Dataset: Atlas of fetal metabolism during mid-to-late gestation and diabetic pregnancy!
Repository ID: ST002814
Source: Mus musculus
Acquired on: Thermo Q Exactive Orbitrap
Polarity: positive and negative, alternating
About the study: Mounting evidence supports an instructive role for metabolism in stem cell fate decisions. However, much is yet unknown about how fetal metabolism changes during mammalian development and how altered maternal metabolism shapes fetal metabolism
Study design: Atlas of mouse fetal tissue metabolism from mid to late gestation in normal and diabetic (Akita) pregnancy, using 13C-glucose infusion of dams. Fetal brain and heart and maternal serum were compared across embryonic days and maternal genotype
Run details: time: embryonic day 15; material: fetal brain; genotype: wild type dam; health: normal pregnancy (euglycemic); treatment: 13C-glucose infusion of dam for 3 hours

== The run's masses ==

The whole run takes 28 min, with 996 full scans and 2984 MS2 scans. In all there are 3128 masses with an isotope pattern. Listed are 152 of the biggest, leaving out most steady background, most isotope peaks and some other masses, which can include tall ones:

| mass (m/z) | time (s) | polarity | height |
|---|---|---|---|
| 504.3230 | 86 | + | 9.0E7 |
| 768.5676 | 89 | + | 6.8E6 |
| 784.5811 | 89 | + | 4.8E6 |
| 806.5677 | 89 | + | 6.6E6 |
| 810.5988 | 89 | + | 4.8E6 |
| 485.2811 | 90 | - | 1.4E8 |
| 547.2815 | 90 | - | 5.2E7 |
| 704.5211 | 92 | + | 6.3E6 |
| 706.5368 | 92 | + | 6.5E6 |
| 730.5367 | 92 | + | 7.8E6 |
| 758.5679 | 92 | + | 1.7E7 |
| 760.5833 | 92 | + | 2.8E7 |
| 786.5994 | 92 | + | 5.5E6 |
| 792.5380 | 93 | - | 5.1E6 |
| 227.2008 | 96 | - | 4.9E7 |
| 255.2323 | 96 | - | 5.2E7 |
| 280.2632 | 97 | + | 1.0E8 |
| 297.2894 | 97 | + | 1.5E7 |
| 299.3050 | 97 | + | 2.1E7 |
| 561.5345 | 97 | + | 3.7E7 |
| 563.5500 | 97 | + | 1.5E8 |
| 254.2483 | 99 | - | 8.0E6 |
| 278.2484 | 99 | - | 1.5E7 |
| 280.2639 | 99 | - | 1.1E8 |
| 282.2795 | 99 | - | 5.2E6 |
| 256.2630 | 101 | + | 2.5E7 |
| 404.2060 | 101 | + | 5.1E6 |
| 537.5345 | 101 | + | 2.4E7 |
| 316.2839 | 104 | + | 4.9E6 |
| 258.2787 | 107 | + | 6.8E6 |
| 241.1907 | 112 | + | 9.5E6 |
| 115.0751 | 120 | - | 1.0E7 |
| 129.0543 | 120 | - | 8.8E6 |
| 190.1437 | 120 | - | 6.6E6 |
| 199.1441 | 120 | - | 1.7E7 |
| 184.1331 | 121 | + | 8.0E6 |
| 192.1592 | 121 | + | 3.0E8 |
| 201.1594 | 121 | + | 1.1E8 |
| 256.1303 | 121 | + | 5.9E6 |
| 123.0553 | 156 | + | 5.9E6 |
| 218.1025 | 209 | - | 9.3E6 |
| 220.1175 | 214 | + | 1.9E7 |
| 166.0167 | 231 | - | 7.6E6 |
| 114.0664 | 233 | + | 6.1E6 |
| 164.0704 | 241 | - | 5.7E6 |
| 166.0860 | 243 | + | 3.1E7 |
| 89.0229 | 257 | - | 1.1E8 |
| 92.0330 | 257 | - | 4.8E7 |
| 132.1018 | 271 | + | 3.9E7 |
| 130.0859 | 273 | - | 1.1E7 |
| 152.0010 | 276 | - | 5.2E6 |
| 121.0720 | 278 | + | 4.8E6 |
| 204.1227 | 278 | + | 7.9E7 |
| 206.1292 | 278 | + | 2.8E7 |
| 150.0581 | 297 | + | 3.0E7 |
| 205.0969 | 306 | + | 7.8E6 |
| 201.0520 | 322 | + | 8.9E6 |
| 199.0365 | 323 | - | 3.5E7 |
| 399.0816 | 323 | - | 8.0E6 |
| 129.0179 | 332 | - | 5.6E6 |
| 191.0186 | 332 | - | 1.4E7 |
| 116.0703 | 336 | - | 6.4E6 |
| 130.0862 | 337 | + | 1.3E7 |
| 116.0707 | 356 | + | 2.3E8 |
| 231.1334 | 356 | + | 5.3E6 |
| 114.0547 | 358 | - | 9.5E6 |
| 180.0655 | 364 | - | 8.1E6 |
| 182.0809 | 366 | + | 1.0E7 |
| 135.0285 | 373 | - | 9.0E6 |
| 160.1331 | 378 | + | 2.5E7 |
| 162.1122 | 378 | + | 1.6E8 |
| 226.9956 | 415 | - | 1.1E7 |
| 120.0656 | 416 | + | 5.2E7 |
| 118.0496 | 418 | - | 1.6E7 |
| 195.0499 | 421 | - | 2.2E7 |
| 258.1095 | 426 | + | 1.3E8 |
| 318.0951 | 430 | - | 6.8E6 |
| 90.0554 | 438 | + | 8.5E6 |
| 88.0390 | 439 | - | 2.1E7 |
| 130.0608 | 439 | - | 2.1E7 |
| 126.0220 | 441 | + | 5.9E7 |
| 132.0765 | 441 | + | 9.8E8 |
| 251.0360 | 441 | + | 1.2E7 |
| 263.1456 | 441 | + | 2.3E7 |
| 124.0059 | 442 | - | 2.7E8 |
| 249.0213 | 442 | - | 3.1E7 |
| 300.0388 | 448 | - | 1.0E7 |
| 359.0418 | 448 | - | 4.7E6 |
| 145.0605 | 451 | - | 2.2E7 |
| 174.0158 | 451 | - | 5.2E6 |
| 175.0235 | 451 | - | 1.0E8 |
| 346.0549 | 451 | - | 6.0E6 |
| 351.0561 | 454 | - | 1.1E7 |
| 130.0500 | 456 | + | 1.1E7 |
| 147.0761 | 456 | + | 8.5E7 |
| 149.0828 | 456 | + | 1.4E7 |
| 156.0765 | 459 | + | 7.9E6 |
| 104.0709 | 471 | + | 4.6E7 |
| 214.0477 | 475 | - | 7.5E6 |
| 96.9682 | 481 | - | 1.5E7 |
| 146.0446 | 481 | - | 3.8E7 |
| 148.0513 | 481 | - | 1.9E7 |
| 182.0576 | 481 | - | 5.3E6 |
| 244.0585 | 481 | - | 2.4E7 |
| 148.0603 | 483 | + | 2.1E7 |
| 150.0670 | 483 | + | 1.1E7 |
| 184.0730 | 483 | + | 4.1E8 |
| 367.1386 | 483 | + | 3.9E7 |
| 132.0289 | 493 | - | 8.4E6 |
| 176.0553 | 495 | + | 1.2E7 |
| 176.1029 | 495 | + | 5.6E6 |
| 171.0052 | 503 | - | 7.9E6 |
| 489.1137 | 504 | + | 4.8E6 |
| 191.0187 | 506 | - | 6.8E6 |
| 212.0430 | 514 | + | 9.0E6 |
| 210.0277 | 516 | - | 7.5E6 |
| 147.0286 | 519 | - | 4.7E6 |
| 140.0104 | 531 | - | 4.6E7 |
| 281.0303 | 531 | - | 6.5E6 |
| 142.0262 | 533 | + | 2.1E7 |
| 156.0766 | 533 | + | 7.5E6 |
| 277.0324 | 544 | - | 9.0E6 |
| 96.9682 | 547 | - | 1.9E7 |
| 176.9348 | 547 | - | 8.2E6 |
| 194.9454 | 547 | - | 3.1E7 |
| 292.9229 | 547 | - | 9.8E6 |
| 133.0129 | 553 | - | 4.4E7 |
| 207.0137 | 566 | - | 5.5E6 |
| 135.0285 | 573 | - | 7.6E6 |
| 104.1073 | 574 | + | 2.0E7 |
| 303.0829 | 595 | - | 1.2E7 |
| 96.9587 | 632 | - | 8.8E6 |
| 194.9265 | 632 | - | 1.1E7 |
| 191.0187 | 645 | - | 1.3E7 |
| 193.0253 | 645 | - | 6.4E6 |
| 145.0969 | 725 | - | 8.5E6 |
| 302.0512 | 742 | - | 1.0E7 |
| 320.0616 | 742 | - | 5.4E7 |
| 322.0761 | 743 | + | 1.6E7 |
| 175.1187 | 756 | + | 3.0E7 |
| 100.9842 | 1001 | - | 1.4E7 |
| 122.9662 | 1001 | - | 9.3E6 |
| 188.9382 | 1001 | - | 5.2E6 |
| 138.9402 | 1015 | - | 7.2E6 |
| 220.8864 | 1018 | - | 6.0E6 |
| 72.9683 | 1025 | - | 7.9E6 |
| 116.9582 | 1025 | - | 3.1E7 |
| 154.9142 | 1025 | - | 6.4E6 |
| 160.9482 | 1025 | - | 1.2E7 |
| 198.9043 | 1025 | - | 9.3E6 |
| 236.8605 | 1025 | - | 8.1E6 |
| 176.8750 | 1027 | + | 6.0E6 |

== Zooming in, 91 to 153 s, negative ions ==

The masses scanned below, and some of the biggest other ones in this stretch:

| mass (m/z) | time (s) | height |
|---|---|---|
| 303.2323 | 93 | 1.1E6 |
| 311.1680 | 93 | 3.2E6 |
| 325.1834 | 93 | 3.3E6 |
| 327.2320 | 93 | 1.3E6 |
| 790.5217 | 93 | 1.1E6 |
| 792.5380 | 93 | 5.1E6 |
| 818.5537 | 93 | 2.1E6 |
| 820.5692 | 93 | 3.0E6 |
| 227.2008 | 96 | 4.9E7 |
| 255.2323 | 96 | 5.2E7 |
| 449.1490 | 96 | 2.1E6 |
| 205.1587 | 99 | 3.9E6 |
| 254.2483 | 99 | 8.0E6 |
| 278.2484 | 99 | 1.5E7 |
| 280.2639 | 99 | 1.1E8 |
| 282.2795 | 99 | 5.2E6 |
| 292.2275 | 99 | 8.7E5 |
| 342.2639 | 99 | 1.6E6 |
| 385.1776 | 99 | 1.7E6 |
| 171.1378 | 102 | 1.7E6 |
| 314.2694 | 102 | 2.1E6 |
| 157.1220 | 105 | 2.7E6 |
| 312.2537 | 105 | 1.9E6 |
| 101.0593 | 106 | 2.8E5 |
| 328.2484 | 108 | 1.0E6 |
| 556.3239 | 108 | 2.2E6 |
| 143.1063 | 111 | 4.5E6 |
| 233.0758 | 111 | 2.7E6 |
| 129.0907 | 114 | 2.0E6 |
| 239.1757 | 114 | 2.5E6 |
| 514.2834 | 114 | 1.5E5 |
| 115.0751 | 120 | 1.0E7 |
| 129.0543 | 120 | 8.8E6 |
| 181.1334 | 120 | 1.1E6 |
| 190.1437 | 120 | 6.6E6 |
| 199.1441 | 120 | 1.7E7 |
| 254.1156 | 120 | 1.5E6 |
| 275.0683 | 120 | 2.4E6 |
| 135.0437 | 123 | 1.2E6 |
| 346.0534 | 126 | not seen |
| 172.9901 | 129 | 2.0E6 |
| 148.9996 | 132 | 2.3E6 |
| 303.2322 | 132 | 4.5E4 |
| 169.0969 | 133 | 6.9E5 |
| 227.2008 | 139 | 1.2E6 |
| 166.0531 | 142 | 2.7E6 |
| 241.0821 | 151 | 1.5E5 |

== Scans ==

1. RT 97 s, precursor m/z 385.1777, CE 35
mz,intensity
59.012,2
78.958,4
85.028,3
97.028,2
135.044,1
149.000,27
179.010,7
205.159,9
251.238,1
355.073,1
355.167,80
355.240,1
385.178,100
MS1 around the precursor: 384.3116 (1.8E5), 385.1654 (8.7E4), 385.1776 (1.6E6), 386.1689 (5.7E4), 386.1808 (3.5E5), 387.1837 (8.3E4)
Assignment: Likely metal adduct ion.

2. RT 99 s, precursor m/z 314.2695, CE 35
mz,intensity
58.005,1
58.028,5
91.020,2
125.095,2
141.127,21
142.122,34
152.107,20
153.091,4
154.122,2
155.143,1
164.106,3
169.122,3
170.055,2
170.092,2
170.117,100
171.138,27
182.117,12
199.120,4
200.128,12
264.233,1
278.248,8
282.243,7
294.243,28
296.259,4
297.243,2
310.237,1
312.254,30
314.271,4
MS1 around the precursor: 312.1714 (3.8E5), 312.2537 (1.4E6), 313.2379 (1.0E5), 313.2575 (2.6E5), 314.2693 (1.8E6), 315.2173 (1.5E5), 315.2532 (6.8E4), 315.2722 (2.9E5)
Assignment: Ion formula C18H36NO3-; adduct and structure open.

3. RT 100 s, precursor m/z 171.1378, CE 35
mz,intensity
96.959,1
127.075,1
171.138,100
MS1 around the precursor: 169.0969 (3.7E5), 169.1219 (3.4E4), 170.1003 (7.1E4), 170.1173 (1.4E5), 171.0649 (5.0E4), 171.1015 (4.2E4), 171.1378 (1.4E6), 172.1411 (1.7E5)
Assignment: Ion formula C10H19O2-; adduct and structure open. A better scan would help confirm this.

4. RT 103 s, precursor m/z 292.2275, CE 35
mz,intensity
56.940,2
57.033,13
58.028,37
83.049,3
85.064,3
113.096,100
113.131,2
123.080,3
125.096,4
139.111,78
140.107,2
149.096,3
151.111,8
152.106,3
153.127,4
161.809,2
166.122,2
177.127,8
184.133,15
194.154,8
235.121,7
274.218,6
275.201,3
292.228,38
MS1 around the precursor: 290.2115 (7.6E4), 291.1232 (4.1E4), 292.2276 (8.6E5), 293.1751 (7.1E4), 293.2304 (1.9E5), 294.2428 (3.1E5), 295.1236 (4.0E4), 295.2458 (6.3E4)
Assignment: Ion formula C18H30NO2-; adduct and structure open.

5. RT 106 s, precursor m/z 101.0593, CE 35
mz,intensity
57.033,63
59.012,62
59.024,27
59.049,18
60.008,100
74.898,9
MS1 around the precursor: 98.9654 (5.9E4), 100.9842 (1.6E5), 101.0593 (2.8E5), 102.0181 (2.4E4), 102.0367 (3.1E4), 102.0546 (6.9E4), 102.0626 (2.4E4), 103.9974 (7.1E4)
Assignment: Precursor loses C2H2O to 59.049, C3H6 to 59.012.

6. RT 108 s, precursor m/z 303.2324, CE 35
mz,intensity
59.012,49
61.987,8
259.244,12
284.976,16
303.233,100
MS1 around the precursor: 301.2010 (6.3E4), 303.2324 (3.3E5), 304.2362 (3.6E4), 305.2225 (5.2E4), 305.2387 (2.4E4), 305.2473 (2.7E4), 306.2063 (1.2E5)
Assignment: Ion formula probably C20H31O2-.

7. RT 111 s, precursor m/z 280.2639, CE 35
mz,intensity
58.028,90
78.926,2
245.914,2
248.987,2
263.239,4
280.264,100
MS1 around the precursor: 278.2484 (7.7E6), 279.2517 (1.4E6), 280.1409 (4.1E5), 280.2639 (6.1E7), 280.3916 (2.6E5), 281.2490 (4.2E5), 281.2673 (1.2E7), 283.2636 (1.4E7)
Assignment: Ion formula C18H34NO-; adduct and structure open.

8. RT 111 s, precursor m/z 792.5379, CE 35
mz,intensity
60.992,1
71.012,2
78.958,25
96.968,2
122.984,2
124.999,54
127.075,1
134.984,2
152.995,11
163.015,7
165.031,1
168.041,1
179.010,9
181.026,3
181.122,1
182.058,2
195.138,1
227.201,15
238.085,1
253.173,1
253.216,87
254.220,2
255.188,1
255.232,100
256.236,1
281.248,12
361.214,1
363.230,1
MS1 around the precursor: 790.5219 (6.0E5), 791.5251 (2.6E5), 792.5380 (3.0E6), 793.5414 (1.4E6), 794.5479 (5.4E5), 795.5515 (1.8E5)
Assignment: Tentatively CCCCCCCCCCCCCCCC(=O)OCC(COP(=O)(O)OCCNC(=O)OCCOC)OC(=O)CCCCCCCCCCCCCCC or a related isomer (C41H80NO11P, [M-H]-).
Annotated peaks:
- 281.248: C18H33O2-
- 255.232: C16H31O2-
- 253.216: C16H29O2-
- 227.201: C14H27O2-

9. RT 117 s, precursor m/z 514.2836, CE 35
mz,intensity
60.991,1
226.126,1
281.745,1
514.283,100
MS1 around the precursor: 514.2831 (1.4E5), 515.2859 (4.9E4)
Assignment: Ion formula probably C26H44NO7S-. A better scan would help confirm this.

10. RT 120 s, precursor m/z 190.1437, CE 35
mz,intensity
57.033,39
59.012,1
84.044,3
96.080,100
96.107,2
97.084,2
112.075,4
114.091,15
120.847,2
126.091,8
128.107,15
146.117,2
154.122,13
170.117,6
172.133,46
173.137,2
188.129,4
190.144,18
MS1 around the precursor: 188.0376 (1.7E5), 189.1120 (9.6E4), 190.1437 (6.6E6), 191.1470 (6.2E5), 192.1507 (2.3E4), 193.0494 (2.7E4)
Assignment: Ion formula C9H20NO3-; adduct and structure open.

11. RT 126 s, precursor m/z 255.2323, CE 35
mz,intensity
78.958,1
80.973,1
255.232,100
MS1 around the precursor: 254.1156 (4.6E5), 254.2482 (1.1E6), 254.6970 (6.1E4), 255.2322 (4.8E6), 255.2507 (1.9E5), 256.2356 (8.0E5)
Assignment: Ion formula C16H31O2-; adduct and structure open. A better scan would help confirm this.

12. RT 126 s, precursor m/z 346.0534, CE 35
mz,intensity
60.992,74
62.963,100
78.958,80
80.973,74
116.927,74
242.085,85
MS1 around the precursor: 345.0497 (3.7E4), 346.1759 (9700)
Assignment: Likely inorganic or metal-containing ion.

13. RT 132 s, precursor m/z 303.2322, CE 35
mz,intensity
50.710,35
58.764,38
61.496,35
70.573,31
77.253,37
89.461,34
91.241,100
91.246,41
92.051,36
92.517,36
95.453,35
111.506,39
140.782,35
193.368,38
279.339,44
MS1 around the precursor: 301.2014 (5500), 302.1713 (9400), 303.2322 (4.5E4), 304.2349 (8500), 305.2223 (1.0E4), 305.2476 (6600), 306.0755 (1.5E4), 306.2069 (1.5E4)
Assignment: Ion formula probably C20H31O2-. A better scan would help confirm this. Some main peaks are unassigned, so the spectrum may be mixed.

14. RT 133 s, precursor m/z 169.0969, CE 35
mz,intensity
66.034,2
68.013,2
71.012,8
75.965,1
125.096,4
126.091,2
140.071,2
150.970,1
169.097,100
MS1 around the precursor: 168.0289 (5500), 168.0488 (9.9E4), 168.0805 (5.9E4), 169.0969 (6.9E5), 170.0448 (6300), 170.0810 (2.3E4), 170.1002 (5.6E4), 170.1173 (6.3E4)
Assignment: Ion formula probably C8H13N2O2-. The call may need more than this one scan.

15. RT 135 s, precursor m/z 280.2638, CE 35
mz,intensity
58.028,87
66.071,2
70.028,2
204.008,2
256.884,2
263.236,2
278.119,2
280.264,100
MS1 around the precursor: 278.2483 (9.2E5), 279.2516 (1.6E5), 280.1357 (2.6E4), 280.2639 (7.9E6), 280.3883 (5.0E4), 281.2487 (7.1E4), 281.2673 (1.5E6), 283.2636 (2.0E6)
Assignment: Ion formula C18H34NO-; adduct and structure open.

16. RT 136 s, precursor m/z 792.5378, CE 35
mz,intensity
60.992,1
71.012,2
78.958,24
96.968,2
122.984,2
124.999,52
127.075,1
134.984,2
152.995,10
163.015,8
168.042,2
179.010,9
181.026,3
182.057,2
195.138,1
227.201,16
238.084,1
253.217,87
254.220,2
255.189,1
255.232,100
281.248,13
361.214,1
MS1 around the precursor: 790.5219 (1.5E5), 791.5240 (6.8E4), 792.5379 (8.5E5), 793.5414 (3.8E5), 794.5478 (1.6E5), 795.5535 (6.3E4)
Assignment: Tentatively CCCCCCCCCCCCCCCC(=O)OCC(COP(=O)(O)OCCNC(=O)OCCOC)OC(=O)CCCCCCCCCCCCCCC or a related isomer (C41H80NO11P, [M-H]-).
Annotated peaks:
- 281.248: C18H33O2-
- 255.232: C16H31O2-
- 253.217: C16H29O2-
- 227.201: C14H27O2-

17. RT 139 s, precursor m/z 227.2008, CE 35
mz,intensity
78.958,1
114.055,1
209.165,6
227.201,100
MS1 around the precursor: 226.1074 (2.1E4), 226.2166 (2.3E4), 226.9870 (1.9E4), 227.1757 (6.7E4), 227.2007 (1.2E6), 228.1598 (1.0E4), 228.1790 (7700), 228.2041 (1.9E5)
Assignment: Likely formula C14H28O2 ([M-H]-, ion C14H27O2-).

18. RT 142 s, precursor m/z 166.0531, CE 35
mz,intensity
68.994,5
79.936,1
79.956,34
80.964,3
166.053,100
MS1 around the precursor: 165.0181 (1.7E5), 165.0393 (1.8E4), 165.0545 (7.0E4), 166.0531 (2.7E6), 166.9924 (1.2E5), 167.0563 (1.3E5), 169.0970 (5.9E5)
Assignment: Likely inorganic or metal-containing ion. A better scan would help confirm this.

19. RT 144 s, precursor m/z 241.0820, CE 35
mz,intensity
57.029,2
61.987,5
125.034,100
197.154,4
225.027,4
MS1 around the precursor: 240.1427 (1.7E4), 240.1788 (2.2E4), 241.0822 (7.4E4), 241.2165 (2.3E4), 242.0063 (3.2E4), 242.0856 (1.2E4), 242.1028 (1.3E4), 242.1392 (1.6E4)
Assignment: Likely Thymidine, Cc1cn(C2CC(O)C(CO)O2)c(=O)[nH]c1=O (C10H14N2O5, [M-H]-).

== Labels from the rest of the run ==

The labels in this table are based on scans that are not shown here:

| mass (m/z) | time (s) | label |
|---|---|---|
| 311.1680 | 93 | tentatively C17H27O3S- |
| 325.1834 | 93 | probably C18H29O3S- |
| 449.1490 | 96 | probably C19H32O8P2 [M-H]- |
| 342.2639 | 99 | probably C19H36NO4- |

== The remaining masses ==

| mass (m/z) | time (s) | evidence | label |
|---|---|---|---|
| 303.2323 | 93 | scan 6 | tentatively C20H31O2- |
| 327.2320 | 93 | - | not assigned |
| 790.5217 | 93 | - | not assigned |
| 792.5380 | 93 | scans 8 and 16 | tentatively CCCCCCCCCCCCCCCC(=O)OCC(COP(=O)(O)OCCNC(=O)OCCOC)OC(=O)CCCCCCCCCCCCCCC or an isomer, C41H80NO11P [M-H]- |
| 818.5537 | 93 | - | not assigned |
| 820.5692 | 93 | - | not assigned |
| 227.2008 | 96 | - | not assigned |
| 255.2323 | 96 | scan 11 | probably C16H31O2- |
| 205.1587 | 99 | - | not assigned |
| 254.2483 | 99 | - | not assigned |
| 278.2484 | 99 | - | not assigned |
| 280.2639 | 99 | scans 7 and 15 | probably C18H34NO- |
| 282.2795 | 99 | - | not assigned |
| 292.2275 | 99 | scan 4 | probably C18H30NO2- |
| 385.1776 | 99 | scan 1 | probably a metal adduct ion |
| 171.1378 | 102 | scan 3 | probably C10H19O2- |
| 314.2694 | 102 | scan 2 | probably C18H36NO3- |
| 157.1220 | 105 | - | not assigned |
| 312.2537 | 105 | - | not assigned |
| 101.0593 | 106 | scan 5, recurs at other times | not assigned (perhaps background, or a peak's tail) |
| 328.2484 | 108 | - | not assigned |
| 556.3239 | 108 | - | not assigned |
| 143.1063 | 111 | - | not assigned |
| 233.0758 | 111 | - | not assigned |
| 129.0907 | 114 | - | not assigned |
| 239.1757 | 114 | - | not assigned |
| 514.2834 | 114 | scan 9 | tentatively C26H44NO7S- |
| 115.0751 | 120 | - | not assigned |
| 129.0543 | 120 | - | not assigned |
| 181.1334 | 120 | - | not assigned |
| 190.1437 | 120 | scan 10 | probably C9H20NO3- |
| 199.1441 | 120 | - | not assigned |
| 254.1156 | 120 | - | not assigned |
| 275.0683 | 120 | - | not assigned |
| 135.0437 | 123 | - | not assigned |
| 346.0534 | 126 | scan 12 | probably an inorganic or metal-containing ion (not in the survey scan, so doubtful) |
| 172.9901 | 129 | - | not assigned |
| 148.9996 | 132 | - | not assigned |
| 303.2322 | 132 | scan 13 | tentatively C20H31O2- (the spectrum may be mixed) |
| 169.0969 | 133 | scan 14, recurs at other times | tentatively C8H13N2O2- (perhaps background, or a peak's tail) |
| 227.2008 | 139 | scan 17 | probably C14H28O2 [M-H]- |
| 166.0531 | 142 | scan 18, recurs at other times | probably an inorganic or metal-containing ion (perhaps background, or a peak's tail) |
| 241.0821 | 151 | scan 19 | likely Thymidine, C10H14N2O5 [M-H]- |